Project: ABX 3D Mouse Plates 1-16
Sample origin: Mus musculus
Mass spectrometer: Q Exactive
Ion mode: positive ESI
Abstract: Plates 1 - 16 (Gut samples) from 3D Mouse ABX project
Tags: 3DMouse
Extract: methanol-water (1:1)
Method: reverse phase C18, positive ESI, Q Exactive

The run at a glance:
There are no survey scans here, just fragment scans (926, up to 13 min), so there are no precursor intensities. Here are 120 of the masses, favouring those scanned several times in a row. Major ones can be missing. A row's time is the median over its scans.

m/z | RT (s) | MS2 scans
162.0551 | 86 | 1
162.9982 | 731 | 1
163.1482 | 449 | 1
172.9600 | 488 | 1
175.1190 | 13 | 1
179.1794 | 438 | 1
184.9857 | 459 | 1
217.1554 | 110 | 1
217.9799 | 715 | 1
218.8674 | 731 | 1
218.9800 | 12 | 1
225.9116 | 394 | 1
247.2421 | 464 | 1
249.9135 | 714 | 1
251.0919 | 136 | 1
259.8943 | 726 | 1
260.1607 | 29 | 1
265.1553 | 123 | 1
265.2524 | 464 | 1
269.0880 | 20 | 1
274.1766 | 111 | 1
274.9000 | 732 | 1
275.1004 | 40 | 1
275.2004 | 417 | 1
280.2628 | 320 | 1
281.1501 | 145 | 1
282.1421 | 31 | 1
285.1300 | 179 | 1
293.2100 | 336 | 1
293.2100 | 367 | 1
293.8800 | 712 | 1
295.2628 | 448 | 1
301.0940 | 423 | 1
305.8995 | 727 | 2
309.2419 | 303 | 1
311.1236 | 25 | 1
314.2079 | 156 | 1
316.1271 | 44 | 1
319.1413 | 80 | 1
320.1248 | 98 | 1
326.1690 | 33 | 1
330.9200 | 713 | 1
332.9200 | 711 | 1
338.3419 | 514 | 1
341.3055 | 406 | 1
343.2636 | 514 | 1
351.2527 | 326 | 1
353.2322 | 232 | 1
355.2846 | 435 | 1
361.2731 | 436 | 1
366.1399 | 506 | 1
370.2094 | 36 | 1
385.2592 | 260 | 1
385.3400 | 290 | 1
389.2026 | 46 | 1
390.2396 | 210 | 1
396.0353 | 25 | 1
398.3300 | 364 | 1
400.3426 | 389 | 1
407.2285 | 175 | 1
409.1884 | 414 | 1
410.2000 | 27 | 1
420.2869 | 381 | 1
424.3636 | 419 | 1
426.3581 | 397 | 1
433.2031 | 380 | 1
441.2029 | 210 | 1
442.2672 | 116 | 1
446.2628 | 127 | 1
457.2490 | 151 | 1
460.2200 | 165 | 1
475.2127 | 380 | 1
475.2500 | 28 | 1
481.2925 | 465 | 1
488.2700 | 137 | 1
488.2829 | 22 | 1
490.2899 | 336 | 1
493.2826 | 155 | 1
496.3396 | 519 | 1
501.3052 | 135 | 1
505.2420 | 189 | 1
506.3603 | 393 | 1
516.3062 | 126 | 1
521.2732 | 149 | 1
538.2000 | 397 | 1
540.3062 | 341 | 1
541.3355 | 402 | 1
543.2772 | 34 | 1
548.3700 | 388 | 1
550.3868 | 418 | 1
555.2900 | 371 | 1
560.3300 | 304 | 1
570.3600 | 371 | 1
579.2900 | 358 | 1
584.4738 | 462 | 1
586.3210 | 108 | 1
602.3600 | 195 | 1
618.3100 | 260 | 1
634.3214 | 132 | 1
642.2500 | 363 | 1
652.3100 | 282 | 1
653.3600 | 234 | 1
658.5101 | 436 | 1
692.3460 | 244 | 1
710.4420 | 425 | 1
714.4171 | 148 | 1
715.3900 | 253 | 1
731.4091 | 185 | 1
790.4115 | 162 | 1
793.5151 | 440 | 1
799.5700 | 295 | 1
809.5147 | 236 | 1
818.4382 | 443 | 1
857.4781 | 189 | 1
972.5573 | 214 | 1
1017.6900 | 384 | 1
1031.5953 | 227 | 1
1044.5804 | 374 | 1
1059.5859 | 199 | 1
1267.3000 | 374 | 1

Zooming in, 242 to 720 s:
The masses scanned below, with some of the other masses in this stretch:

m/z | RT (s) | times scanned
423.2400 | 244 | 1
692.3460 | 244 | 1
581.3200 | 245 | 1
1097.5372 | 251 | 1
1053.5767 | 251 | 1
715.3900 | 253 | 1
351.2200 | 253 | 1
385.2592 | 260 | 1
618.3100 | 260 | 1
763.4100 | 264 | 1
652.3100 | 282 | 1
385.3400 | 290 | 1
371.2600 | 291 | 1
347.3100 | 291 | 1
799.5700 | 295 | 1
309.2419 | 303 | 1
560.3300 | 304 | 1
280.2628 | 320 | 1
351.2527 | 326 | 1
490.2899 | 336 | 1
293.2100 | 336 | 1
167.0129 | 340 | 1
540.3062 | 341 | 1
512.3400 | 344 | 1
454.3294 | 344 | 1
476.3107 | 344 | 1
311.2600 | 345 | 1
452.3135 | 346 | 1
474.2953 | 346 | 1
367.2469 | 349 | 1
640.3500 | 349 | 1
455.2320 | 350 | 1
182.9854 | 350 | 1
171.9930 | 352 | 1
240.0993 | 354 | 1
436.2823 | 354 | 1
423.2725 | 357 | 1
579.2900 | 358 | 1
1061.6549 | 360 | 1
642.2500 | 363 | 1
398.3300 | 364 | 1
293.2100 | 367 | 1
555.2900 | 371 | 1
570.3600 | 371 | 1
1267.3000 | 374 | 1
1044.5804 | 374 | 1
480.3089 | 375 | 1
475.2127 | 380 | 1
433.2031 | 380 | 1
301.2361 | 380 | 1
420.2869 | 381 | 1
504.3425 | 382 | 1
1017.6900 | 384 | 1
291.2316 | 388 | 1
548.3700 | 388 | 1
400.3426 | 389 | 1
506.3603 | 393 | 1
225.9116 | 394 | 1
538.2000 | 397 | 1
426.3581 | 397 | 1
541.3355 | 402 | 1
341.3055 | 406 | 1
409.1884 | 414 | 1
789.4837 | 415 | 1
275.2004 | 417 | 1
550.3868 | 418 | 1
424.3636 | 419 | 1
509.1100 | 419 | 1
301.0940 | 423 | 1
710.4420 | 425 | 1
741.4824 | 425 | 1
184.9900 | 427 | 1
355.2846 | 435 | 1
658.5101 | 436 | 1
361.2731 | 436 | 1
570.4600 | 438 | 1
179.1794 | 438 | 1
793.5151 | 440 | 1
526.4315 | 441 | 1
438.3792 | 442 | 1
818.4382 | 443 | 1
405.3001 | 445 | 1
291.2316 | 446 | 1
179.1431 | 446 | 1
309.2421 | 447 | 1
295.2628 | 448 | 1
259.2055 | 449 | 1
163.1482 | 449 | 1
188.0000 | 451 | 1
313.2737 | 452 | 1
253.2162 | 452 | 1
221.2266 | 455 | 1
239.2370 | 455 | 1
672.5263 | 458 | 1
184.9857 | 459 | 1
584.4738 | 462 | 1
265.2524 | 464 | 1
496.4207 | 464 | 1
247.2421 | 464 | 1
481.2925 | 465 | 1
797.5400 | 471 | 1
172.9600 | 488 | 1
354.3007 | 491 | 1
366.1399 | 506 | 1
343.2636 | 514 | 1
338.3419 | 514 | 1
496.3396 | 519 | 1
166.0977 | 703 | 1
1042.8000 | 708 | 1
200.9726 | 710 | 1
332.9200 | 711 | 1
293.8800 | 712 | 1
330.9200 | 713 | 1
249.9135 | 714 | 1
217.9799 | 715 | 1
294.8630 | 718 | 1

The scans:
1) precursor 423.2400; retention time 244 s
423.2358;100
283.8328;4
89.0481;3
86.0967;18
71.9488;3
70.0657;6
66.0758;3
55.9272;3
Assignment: Small ions: 86.0967 C5H12N+, 70.0657 C4H8N+. Commonly read as 86.0967 (leucine or isoleucine immonium), 70.0657 (proline immonium), though other structures fit.

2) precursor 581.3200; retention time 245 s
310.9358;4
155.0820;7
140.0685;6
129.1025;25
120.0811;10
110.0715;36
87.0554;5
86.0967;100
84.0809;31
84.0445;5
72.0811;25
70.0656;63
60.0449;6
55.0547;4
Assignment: Small ions: 155.0820 C7H11N2O2+, 129.1025 C6H13N2O+, 120.0811 C8H10N+, 110.0715 C5H8N3+, 86.0967 C5H12N+, 84.0809 C5H10N+, 84.0445 C4H6NO+, 72.0811 C4H10N+, 70.0656 C4H8N+, 60.0449 C2H6NO+. Commonly read as 110.0715 (histidine immonium), 86.0967 (leucine or isoleucine immonium), 84.0809 (lysine or pipecolate immonium), though other structures fit.

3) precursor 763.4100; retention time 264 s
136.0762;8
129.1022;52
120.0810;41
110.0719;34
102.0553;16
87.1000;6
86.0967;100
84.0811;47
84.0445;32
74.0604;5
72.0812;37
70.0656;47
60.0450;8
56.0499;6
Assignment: Small ions: 136.0762 C8H10NO+, 129.1022 C6H13N2O+, 120.0810 C8H10N+, 102.0553 C4H8NO2+, 86.0967 C5H12N+, 84.0811 C5H10N+, 84.0445 C4H6NO+, 74.0604 C3H8NO+, 72.0812 C4H10N+, 70.0656 C4H8N+, 60.0450 C2H6NO+, 56.0499 C3H6N+. Commonly read as 120.0810 (phenylalanine immonium), 86.0967 (leucine or isoleucine immonium), 84.0811 (lysine or pipecolate immonium), though other structures fit.

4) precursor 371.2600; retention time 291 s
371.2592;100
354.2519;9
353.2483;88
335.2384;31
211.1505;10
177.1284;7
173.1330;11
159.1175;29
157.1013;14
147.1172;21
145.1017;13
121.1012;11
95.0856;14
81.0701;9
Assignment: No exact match. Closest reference: Muricholic acid, CC(CCC(=O)O)C1CCC2C3C(O)C(O)C4CC(O)CCC4(C)C3CCC12C ([M+H-2H2O]+ 373.2737), shifted by -2.0157 (-H2). That gives C24H35O3+. The formula is firmer than the structure.
Annotated peaks:
  m/z 371.2592 C24H35O3+ precursor
  m/z 353.2483 C24H33O2+ loss of H2O
  m/z 335.2384 C24H31O+ loss of 2 H2O
  m/z 177.1284 C12H17O+
  m/z 173.1330 C13H17+
  m/z 159.1175 C12H15+
  m/z 157.1013 C12H13+
  m/z 147.1172 C11H15+
  m/z 145.1017 C11H13+
  m/z 121.1012 C9H13+
  m/z 95.0856 C7H11+
  m/z 81.0701 C6H9+

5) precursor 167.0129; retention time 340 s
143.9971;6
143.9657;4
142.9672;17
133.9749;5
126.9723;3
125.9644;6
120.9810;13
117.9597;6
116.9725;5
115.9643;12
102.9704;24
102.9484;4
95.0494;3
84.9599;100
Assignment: Reads as inorganic or metal-containing ion. Estimated probability 0.80.

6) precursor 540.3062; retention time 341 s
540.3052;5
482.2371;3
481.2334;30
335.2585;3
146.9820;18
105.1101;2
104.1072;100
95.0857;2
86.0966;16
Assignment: Ion C26H48NNaO7P+, likely [M+Na]+ of C26H48NO7P; structure open. Estimated probability 0.99.
Annotated peaks:
  m/z 540.3052 C26H48NNaO7P+ precursor
  m/z 481.2334 C23H39NaO7P+ loss of C3H9N
  m/z 146.9820 C2H5NaO4P+
  m/z 104.1072 C5H14NO+
  m/z 86.0966 C5H12N+

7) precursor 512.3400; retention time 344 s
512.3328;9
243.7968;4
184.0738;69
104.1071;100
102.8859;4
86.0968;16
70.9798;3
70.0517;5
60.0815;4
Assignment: Small ions: 104.1071 C5H14NO+, 86.0968 C5H12N+. Commonly read as 104.1071 (choline), though other structures fit.

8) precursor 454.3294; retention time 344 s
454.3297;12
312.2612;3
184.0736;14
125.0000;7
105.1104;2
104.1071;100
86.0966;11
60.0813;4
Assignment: Likely the lipid LPC O-14:0 (C22H48NO6P, [M+H]+). Estimated probability 0.81.
Annotated peaks:
  m/z 454.3297 C22H49NO6P+ precursor
  m/z 184.0736 C5H15NO4P+
  m/z 125.0000 C2H6O4P+
  m/z 104.1071 C5H14NO+
  m/z 86.0966 C5H12N+

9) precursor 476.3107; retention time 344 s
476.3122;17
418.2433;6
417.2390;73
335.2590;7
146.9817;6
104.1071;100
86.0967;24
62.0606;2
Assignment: Comes out with scan 8, and the two masses fit one molecule, C22H48NO6P, as [M+H]+ there and [M+Na]+ here. Likely the lipid LPC O-14:0 (C22H48NO6P, [M+Na]+). Estimated probability 0.83.
Annotated peaks:
  m/z 476.3122 C22H48NNaO6P+ precursor
  m/z 417.2390 C19H39NaO6P+ loss of C3H9N
  m/z 335.2590 C21H35O3+
  m/z 146.9817 C2H5NaO4P+
  m/z 104.1071 C5H14NO+
  m/z 86.0967 C5H12N+

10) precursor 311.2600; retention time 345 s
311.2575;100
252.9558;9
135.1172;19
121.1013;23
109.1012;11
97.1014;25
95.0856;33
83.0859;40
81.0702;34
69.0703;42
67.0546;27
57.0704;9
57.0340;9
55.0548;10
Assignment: Small ions: 135.1172 C10H15+, 121.1013 C9H13+, 109.1012 C8H13+, 97.1014 C7H13+, 95.0856 C7H11+, 83.0859 C6H11+, 81.0702 C6H9+, 69.0703 C5H9+, 67.0546 C5H7+, 57.0704 C4H9+, 57.0340 C3H5O+, 55.0548 C4H7+.

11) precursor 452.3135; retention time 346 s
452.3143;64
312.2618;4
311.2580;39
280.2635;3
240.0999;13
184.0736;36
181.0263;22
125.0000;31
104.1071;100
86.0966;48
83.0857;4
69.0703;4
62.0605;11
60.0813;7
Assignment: Ion C22H47NO6P+, likely [M+H]+ of C22H46NO6P; structure open. Estimated probability 0.97. Likely class: Glycerophospholipids.
Annotated peaks:
  m/z 452.3143 C22H47NO6P+ precursor
  m/z 311.2580 C19H35O3+
  m/z 240.0999 C8H19NO5P+
  m/z 184.0736 C5H15NO4P+
  m/z 181.0263 C5H10O5P+
  m/z 125.0000 C2H6O4P+
  m/z 104.1071 C5H14NO+
  m/z 86.0966 C5H12N+
  m/z 69.0703 C5H9+
  m/z 62.0605 C2H8NO+
  m/z 60.0813 C3H10N+

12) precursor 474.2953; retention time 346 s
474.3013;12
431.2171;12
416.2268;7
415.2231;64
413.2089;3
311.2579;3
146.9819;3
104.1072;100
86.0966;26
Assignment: Comes out with scan 11, and together they fit one molecule, C22H46NO6P, as [M+H]+ there and [M+Na]+ here. A weak lead: LPC O-14:1, C22H46NO6P, [M+Na]+. Estimated probability 0.65.
Annotated peaks:
  m/z 474.3013 C22H46NNaO6P+ precursor
  m/z 415.2231 C19H37NaO6P+ loss of C3H9N
  m/z 104.1072 C5H14NO+
  m/z 86.0966 C5H12N+

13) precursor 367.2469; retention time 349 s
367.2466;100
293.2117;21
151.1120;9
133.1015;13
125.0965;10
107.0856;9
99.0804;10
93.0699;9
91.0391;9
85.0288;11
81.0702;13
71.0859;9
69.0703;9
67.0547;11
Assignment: Best ion formula, uncertain: C21H35O5+. Estimated probability 0.78.
Annotated peaks:
  m/z 367.2466 C21H35O5+ precursor
  m/z 293.2117 C18H29O3+ loss of C3H6O2
  m/z 151.1120 C10H15O+
  m/z 133.1015 C10H13+
  m/z 125.0965 C8H13O+
  m/z 107.0856 C8H11+
  m/z 99.0804 C6H11O+
  m/z 93.0699 C7H9+
  m/z 91.0391 C3H7O3+
  m/z 85.0288 C4H5O2+
  m/z 81.0702 C6H9+
  m/z 71.0859 C5H11+
  m/z 69.0703 C5H9+
  m/z 67.0547 C5H7+

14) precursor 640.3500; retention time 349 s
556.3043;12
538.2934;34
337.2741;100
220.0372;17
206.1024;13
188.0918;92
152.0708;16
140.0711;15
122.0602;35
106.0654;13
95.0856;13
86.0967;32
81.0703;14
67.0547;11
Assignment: Ion C29H55NO12P+, likely [M+H]+ of C29H54NO12P; structure open. Estimated probability 0.80.
Candidates for C29H54NO12P [M+H]+, with the chance of each:
  CCCCCC=CCC=CCCCCCCCC(=O)OCC(O)COP(=O)(O)OCCNCC1(O)OCC(O)C(O)C1O: 27%
  CCCCCC=CCC=CCCCCCCCC(=O)OC(CO)COP(=O)(O)OCCNCC1(O)OCC(O)C(O)C1O: 23%
  Hexosyl LPE 18:2, CCCCCC=CCC=CCCCCCCCC(=O)OC(CO)COP(=O)(O)OCCNC1OC(CO)C(O)C(O)C1O: 7%
  none of these: 43%
Annotated peaks:
  m/z 556.3043 C28H47NO8P+
  m/z 538.2934 C28H45NO7P+
  m/z 337.2741 C21H37O3+
  m/z 220.0372 C7H11NO5P+
  m/z 206.1024 C8H16NO5+
  m/z 188.0918 C8H14NO4+
  m/z 152.0708 C8H10NO2+
  m/z 140.0711 C7H10NO2+
  m/z 122.0602 C7H8NO+
  m/z 106.0654 C7H8N+
  m/z 95.0856 C7H11+
  m/z 86.0967 C5H12N+
  m/z 81.0703 C6H9+
  m/z 67.0547 C5H7+

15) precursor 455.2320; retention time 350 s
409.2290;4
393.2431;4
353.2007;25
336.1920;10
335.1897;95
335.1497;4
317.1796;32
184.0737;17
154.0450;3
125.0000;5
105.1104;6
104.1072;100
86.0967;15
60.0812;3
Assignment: Small ions: 104.1072 C5H14NO+, 86.0967 C5H12N+. Commonly read as 104.1072 (choline), though other structures fit.

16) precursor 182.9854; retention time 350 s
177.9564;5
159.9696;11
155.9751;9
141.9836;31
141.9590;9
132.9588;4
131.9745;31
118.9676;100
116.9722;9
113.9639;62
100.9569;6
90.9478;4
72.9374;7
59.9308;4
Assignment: Reads as inorganic or metal-containing ion. Estimated probability 0.80.

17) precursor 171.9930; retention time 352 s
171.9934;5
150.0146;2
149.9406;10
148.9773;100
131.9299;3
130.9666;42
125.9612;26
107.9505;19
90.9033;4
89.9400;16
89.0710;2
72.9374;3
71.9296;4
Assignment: Reads as inorganic or metal-containing ion. Estimated probability 0.80.

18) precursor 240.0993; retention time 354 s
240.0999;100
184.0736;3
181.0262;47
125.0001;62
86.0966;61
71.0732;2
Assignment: Tentatively C[N+](C)(C)CCOP(=O)(O)OCCC=O or a related isomer (C8H19NO5P, [M]+). Estimated probability 0.50.
Annotated peaks:
  m/z 240.0999 C8H19NO5P+ precursor
  m/z 184.0736 C5H15NO4P+ loss of C3H4O
  m/z 181.0262 C5H10O5P+ loss of C3H9N
  m/z 125.0001 C2H6O4P+
  m/z 86.0966 C5H12N+

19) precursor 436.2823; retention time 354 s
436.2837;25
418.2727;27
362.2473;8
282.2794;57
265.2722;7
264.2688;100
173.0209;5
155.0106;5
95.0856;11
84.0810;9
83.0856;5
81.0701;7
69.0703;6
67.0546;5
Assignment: A weak lead: LPE O-16:2, C21H42NO6P, [M+H]+. Estimated probability 0.70.
Annotated peaks:
  m/z 436.2837 C21H43NO6P+ precursor
  m/z 418.2727 C21H41NO5P+ loss of H2O
  m/z 362.2473 C18H37NO4P+ loss of C3H6O2
  m/z 282.2794 C18H36NO+
  m/z 264.2688 C18H34N+
  m/z 173.0209 C3H10O6P+
  m/z 155.0106 C3H8O5P+
  m/z 95.0856 C7H11+
  m/z 84.0810 C5H10N+
  m/z 83.0856 C6H11+
  m/z 81.0701 C6H9+
  m/z 69.0703 C5H9+
  m/z 67.0546 C5H7+

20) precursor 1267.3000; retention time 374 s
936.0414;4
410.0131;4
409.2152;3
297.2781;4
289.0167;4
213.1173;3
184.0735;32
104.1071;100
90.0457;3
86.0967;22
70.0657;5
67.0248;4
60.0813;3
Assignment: Small ions: 104.1071 C5H14NO+, 86.0967 C5H12N+. Commonly read as 104.1071 (choline), though other structures fit.

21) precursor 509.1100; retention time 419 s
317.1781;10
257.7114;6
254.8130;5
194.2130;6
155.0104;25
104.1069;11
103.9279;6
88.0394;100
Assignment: Small ions: 104.1069 C5H14NO+, 88.0394 C3H6NO2+.

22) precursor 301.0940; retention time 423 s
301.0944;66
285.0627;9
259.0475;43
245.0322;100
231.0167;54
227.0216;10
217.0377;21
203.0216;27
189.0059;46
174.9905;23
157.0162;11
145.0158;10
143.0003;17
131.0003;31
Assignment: Mass differences fit C3H6 to 259.0475, C4H8 to 245.0322.

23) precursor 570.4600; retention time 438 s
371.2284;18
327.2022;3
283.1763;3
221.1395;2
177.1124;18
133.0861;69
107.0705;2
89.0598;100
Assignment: Ion C29H64NO9+, likely [M+NH4]+ of C29H60O9; structure open. Estimated probability 0.96.
Candidates for C29H60O9 [M+NH4]+, with the chance of each:
  CCCCCCCCCCCC(C)OCCOCCOCCOCCOCCOCCOCCOCCO: 26%
  CCCCCCCCCCCCCOCCOCCOCCOCCOCCOCCOCCOCCO: 14%
  CCCCCCCCCCC(CC)OCCOCCOCCOCCOCCOCCOCCOCCO (in silico): 4%
  CCCCCCC(CCCCCC)OCCOCCOCCOCCOCCOCCOCCOCCO (in silico): 3%
  none of these: 53%
Annotated peaks:
  m/z 371.2284 C16H35O9+
  m/z 177.1124 C8H17O4+
  m/z 133.0861 C6H13O3+
  m/z 89.0598 C4H9O2+

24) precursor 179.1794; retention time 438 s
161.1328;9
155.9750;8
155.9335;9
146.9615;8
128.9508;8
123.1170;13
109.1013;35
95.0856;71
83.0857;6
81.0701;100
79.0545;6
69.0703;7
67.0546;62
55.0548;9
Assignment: Ion formula C13H23+; adduct and structure open. Estimated probability 1.00.
Annotated peaks:
  m/z 123.1170 C9H15+ loss of C4H8
  m/z 109.1013 C8H13+ loss of C5H10
  m/z 95.0856 C7H11+ loss of C6H12
  m/z 83.0857 C6H11+ loss of C7H12
  m/z 81.0701 C6H9+ loss of C7H14
  m/z 79.0545 C6H7+
  m/z 69.0703 C5H9+
  m/z 67.0546 C5H7+
  m/z 55.0548 C4H7+

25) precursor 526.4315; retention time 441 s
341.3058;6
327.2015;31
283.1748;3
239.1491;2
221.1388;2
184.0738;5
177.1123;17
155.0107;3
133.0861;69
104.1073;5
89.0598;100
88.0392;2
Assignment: Ion C27H60NO8+, likely [M+NH4]+ of C27H56O8; structure open. Estimated probability 0.98.
Candidates for C27H56O8 [M+NH4]+, with the chance of each:
  CCCCCCCCCCCCCOCCOCCOCCOCCOCCOCCOCCO: 19%
  CCCCCCCCCCCC(C)OCCOCCOCCOCCOCCOCCOCCO (in silico): 10%
  none of these: 71%
Annotated peaks:
  m/z 327.2015 C14H31O8+

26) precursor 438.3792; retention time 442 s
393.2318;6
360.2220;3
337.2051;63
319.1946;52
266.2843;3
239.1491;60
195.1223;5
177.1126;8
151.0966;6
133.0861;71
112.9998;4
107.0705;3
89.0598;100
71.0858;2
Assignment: Ion C23H52NO6+, likely [M+NH4]+ of C23H48O6; structure open. Estimated probability 0.97.
Candidates for C23H48O6 [M+NH4]+, with the chance of each:
  2-[2-[2-[2-(2-tridecoxyethoxy)ethoxy]ethoxy]ethoxy]ethanol, CCCCCCCCCCCCCOCCOCCOCCOCCOCCO: 14%
  CCCCCCCCCCCC(C)OCCOCCOCCOCCOCCO (in silico): 9%
  CCCCCCCC(CCCCC)OCCOCCOCCOCCOCCO: 3%
  none of these: 74%
Annotated peaks:
  m/z 239.1491 C10H23O6+
  m/z 195.1223 C8H19O5+
  m/z 151.0966 C6H15O4+

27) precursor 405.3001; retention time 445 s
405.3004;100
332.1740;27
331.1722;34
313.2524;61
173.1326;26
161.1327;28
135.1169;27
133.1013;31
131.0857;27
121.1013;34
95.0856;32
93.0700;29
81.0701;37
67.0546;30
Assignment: Ion formula C25H41O4+; adduct and structure open. Estimated probability 1.00.
Annotated peaks:
  m/z 405.3004 C25H41O4+ precursor
  m/z 313.2524 C22H33O+ loss of C3H8O3
  m/z 173.1326 C13H17+
  m/z 161.1327 C12H17+
  m/z 135.1169 C10H15+
  m/z 133.1013 C10H13+
  m/z 131.0857 C10H11+
  m/z 121.1013 C9H13+
  m/z 95.0856 C7H11+
  m/z 93.0700 C7H9+
  m/z 81.0701 C6H9+
  m/z 67.0546 C5H7+

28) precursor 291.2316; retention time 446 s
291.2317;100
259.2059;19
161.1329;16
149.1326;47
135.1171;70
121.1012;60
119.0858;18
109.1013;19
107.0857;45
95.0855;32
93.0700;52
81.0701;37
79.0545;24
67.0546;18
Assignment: Ion formula C19H31O2+; adduct and structure open. Estimated probability 1.00. Likely class: Fatty Acyls.
Annotated peaks:
  m/z 291.2317 C19H31O2+ precursor
  m/z 259.2059 C18H27O+ loss of CH4O
  m/z 161.1329 C12H17+
  m/z 149.1326 C11H17+
  m/z 135.1171 C10H15+
  m/z 121.1012 C9H13+
  m/z 119.0858 C9H11+
  m/z 109.1013 C8H13+
  m/z 107.0857 C8H11+
  m/z 95.0855 C7H11+
  m/z 93.0700 C7H9+
  m/z 81.0701 C6H9+
  m/z 79.0545 C6H7+
  m/z 67.0546 C5H7+

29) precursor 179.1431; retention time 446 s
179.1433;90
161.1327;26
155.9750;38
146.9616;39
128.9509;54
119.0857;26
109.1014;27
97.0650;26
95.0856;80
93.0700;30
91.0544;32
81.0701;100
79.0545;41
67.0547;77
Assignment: Ion formula C12H19O+; adduct and structure open. May be an in-source fragment. Estimated probability 1.00.
Annotated peaks:
  m/z 179.1433 C12H19O+ precursor
  m/z 161.1327 C12H17+ loss of H2O
  m/z 119.0857 C9H11+ loss of C3H8O
  m/z 109.1014 C8H13+ loss of C4H6O
  m/z 97.0650 C6H9O+ loss of C6H10
  m/z 95.0856 C7H11+ loss of C5H8O
  m/z 93.0700 C7H9+ loss of C5H10O
  m/z 91.0544 C7H7+ loss of C5H12O
  m/z 81.0701 C6H9+ loss of C6H10O
  m/z 79.0545 C6H7+
  m/z 67.0547 C5H7+

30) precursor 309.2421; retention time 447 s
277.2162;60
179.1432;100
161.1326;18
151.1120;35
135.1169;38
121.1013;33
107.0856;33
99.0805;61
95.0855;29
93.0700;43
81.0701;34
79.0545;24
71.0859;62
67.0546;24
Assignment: Ion formula C19H33O3+; adduct and structure open. Estimated probability 1.00.
Annotated peaks:
  m/z 277.2162 C18H29O2+ loss of CH4O
  m/z 179.1432 C12H19O+
  m/z 161.1326 C12H17+
  m/z 151.1120 C10H15O+
  m/z 135.1169 C10H15+
  m/z 121.1013 C9H13+
  m/z 107.0856 C8H11+
  m/z 99.0805 C6H11O+
  m/z 95.0855 C7H11+
  m/z 93.0700 C7H9+
  m/z 81.0701 C6H9+
  m/z 79.0545 C6H7+
  m/z 71.0859 C5H11+
  m/z 67.0546 C5H7+

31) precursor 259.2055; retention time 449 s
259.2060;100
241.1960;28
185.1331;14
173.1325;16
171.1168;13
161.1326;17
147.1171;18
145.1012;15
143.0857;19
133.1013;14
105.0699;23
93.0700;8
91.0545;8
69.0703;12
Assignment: Ion formula C18H27O+; adduct and structure open. Estimated probability 1.00.
Annotated peaks:
  m/z 259.2060 C18H27O+ precursor
  m/z 241.1960 C18H25+ loss of H2O
  m/z 185.1331 C14H17+ loss of C4H10O
  m/z 173.1325 C13H17+ loss of C5H10O
  m/z 171.1168 C13H15+ loss of C5H12O
  m/z 161.1326 C12H17+ loss of C6H10O
  m/z 147.1171 C11H15+
  m/z 145.1012 C11H13+
  m/z 143.0857 C11H11+
  m/z 133.1013 C10H13+
  m/z 105.0699 C8H9+
  m/z 93.0700 C7H9+
  m/z 91.0545 C7H7+
  m/z 69.0703 C5H9+

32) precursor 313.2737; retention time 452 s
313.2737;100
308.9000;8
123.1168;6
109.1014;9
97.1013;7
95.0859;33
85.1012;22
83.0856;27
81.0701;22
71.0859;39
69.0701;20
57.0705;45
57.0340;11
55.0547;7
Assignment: Ion formula C19H37O3+; adduct and structure open. Estimated probability 1.00.
Annotated peaks:
  m/z 313.2737 C19H37O3+ precursor
  m/z 123.1168 C9H15+
  m/z 109.1014 C8H13+
  m/z 97.1013 C7H13+
  m/z 95.0859 C7H11+
  m/z 85.1012 C6H13+
  m/z 83.0856 C6H11+
  m/z 81.0701 C6H9+
  m/z 71.0859 C5H11+
  m/z 69.0701 C5H9+
  m/z 57.0705 C4H9+
  m/z 57.0340 C3H5O+
  m/z 55.0547 C4H7+

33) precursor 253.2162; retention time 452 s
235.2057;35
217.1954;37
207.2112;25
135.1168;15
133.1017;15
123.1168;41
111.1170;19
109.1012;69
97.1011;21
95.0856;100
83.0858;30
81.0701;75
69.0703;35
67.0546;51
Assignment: Ion formula C16H29O2+; adduct and structure open. Estimated probability 1.00.
Annotated peaks:
  m/z 235.2057 C16H27O+ loss of H2O
  m/z 217.1954 C16H25+ loss of 2 H2O
  m/z 207.2112 C15H27+ loss of CH2O2
  m/z 135.1168 C10H15+
  m/z 133.1017 C10H13+
  m/z 123.1168 C9H15+
  m/z 111.1170 C8H15+
  m/z 109.1012 C8H13+
  m/z 97.1011 C7H13+
  m/z 95.0856 C7H11+
  m/z 83.0858 C6H11+
  m/z 81.0701 C6H9+
  m/z 69.0703 C5H9+
  m/z 67.0546 C5H7+

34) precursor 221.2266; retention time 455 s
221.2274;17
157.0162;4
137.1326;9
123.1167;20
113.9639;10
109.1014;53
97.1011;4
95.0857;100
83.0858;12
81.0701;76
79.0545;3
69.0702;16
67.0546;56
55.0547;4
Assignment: Ion formula C16H29+; adduct and structure open. Estimated probability 1.00.
Annotated peaks:
  m/z 221.2274 C16H29+ precursor
  m/z 137.1326 C10H17+ loss of C6H12
  m/z 123.1167 C9H15+ loss of C7H14
  m/z 109.1014 C8H13+
  m/z 95.0857 C7H11+
  m/z 83.0858 C6H11+
  m/z 81.0701 C6H9+
  m/z 69.0702 C5H9+
  m/z 67.0546 C5H7+
  m/z 55.0547 C4H7+

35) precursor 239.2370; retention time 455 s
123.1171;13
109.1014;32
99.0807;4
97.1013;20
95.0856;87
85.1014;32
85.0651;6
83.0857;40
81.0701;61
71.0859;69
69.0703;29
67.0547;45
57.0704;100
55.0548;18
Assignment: Ion formula C16H31O+; adduct and structure open. Estimated probability 1.00.
Annotated peaks:
  m/z 123.1171 C9H15+
  m/z 109.1014 C8H13+
  m/z 99.0807 C6H11O+
  m/z 97.1013 C7H13+
  m/z 95.0856 C7H11+
  m/z 85.1014 C6H13+
  m/z 85.0651 C5H9O+
  m/z 83.0857 C6H11+
  m/z 81.0701 C6H9+
  m/z 71.0859 C5H11+
  m/z 69.0703 C5H9+
  m/z 67.0547 C5H7+
  m/z 57.0704 C4H9+
  m/z 55.0548 C4H7+

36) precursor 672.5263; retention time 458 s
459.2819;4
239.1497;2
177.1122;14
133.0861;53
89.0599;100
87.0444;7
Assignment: Ion C34H74NO11+, likely [M+NH4]+ of C34H70O11; structure open. Estimated probability 0.91.
Candidates for C34H70O11 [M+NH4]+, with the chance of each:
  CCCCCCCCCCCCCCOCCOCCOCCOCCOCCOCCOCCOCCOCCOCCO: 28%
  CCCCCCCCCCCCC(C)OCCOCCOCCOCCOCCOCCOCCOCCOCCOCCO (in silico): 5%
  none of these: 67%
Annotated peaks:
  m/z 177.1122 C8H17O4+
  m/z 133.0861 C6H13O3+
  m/z 89.0599 C4H9O2+
  m/z 87.0444 C4H7O2+

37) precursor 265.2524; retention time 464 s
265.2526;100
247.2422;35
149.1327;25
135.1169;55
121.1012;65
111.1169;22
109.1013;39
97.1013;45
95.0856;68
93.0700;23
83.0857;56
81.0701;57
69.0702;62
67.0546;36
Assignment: Ion formula C18H33O+; adduct and structure open. Estimated probability 1.00. Likely class: Fatty Acyls.
Annotated peaks:
  m/z 265.2526 C18H33O+ precursor
  m/z 247.2422 C18H31+ loss of H2O
  m/z 149.1327 C11H17+
  m/z 135.1169 C10H15+
  m/z 121.1012 C9H13+
  m/z 111.1169 C8H15+
  m/z 109.1013 C8H13+
  m/z 97.1013 C7H13+
  m/z 95.0856 C7H11+
  m/z 93.0700 C7H9+
  m/z 83.0857 C6H11+
  m/z 81.0701 C6H9+
  m/z 69.0702 C5H9+
  m/z 67.0546 C5H7+

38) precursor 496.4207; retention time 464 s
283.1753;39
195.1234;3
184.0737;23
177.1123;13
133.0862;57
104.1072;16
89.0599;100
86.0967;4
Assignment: Ion C26H58NO7+, likely [M+NH4]+ of C26H54O7; structure open. Estimated probability 0.90.
Annotated peaks:
  m/z 283.1753 C12H27O7+

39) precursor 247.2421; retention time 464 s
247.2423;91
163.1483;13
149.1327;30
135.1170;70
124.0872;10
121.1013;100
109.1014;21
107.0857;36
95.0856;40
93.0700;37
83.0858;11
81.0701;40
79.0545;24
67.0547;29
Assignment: Ion formula C18H31+; adduct and structure open. Estimated probability 1.00.
Annotated peaks:
  m/z 247.2423 C18H31+ precursor
  m/z 163.1483 C12H19+ loss of C6H12
  m/z 149.1327 C11H17+ loss of C7H14
  m/z 135.1170 C10H15+
  m/z 121.1013 C9H13+
  m/z 109.1014 C8H13+
  m/z 107.0857 C8H11+
  m/z 95.0856 C7H11+
  m/z 93.0700 C7H9+
  m/z 83.0858 C6H11+
  m/z 81.0701 C6H9+
  m/z 79.0545 C6H7+
  m/z 67.0547 C5H7+

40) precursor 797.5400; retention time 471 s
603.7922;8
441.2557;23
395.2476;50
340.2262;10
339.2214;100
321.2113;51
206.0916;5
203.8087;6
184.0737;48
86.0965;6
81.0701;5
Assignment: Small ions: 86.0965 C5H12N+, 81.0701 C6H9+.

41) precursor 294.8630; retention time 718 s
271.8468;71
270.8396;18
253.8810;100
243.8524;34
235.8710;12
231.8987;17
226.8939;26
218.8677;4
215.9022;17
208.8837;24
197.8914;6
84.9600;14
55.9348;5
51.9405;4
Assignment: Reads as inorganic or metal-containing ion. Estimated probability 0.80.

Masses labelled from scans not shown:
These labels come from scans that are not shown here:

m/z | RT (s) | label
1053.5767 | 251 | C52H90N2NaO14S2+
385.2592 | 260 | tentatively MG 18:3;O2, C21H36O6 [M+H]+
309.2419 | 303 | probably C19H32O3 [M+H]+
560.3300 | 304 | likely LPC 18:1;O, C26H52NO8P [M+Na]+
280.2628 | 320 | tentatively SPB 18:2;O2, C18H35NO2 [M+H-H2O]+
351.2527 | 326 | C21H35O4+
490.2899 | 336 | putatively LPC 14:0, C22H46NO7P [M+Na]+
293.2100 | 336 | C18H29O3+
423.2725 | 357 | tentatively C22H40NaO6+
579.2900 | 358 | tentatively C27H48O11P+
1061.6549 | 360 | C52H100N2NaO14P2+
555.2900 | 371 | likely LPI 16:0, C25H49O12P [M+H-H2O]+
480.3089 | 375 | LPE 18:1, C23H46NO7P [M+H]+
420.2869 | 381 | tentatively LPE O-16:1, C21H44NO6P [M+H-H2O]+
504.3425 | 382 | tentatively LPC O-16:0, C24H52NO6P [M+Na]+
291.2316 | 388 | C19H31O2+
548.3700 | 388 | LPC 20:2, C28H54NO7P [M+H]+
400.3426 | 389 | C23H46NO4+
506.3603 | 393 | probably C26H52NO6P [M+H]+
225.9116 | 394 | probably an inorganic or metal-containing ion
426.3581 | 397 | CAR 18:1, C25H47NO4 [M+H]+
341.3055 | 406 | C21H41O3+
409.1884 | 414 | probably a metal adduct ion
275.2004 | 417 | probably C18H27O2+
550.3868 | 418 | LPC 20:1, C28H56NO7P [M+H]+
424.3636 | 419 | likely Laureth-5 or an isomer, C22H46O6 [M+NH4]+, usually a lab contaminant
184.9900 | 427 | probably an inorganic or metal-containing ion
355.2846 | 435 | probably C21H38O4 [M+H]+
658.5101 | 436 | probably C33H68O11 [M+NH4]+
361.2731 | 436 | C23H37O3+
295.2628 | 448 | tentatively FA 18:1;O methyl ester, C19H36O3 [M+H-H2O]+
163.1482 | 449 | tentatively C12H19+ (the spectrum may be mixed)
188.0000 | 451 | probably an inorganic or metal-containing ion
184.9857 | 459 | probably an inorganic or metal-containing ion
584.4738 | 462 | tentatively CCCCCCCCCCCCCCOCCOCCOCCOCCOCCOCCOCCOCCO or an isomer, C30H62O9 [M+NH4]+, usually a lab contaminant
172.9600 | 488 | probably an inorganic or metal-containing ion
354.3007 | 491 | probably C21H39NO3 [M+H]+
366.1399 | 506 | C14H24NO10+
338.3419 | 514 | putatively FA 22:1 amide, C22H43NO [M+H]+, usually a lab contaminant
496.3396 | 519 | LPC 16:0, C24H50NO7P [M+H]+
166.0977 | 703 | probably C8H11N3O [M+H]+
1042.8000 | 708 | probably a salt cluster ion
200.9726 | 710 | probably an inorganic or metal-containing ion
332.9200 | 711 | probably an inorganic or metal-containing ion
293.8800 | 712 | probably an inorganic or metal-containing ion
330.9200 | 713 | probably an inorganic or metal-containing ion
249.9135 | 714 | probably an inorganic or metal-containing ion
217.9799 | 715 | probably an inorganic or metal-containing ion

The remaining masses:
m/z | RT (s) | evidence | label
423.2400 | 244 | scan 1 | unlabelled
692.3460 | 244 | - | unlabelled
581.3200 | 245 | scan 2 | unlabelled
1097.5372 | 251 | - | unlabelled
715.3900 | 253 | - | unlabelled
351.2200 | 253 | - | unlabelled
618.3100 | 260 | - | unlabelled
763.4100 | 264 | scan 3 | unlabelled
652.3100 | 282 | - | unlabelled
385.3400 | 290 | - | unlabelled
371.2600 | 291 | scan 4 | C24H35O3+
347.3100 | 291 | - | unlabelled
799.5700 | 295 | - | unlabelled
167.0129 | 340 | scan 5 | probably an inorganic or metal-containing ion
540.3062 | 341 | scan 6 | probably C26H48NO7P [M+Na]+
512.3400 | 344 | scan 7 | unlabelled
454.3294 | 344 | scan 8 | likely LPC O-14:0, C22H48NO6P [M+H]+
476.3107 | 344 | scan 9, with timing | probably [M+Na]+ of the molecule that gives 454.3294 (likely LPC O-14:0)
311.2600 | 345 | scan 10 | unlabelled
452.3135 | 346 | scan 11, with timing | probably [M+H]+ of the molecule that gives 474.2953 (tentatively LPC O-14:1)
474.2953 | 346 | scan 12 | tentatively LPC O-14:1, C22H46NO6P [M+Na]+
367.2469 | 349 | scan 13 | tentatively C21H35O5+
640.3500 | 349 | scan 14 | probably C29H54NO12P [M+H]+
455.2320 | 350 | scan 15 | unlabelled
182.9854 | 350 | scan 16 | probably an inorganic or metal-containing ion
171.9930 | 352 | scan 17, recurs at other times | probably an inorganic or metal-containing ion (perhaps background, or a peak's tail)
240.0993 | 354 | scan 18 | tentatively C[N+](C)(C)CCOP(=O)(O)OCCC=O or an isomer, C8H19NO5P [M]+
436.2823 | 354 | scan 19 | tentatively LPE O-16:2, C21H42NO6P [M+H]+
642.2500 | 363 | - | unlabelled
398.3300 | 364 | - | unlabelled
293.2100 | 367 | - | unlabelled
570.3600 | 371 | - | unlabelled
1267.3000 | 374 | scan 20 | unlabelled
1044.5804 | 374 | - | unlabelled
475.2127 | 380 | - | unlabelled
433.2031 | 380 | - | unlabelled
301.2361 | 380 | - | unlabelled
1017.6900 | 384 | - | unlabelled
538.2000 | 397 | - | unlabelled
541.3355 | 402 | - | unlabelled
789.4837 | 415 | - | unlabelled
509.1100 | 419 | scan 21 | unlabelled
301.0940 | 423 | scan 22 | unlabelled
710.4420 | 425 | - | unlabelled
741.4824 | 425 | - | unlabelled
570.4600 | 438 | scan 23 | probably C29H60O9 [M+NH4]+
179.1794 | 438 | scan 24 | C13H23+
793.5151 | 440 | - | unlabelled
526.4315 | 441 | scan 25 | probably C27H56O8 [M+NH4]+
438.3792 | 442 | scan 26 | probably C23H48O6 [M+NH4]+
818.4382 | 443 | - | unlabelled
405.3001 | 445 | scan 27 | C25H41O4+
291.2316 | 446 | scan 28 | C19H31O2+
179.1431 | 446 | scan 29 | C12H19O+
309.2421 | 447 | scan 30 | C19H33O3+
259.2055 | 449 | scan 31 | C18H27O+
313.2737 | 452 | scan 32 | C19H37O3+
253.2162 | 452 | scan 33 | C16H29O2+
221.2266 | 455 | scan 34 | C16H29+
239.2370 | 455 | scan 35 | C16H31O+
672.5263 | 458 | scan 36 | probably C34H70O11 [M+NH4]+
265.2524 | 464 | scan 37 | C18H33O+
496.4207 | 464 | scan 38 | probably C26H54O7 [M+NH4]+
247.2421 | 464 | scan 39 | C18H31+
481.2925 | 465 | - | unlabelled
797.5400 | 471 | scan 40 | unlabelled
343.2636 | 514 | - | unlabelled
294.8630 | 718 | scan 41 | probably an inorganic or metal-containing ion

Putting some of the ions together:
- At 344 s, 2 masses probably come from one molecule, likely LPC O-14:0 (C22H48NO6P): 454.3294 [M+H]+ and 476.3107 [M+Na]+.
- At 346 s, 2 masses probably come from one molecule, tentatively LPC O-14:1 (C22H46NO6P): 474.2953 [M+Na]+ and 452.3135 [M+H]+.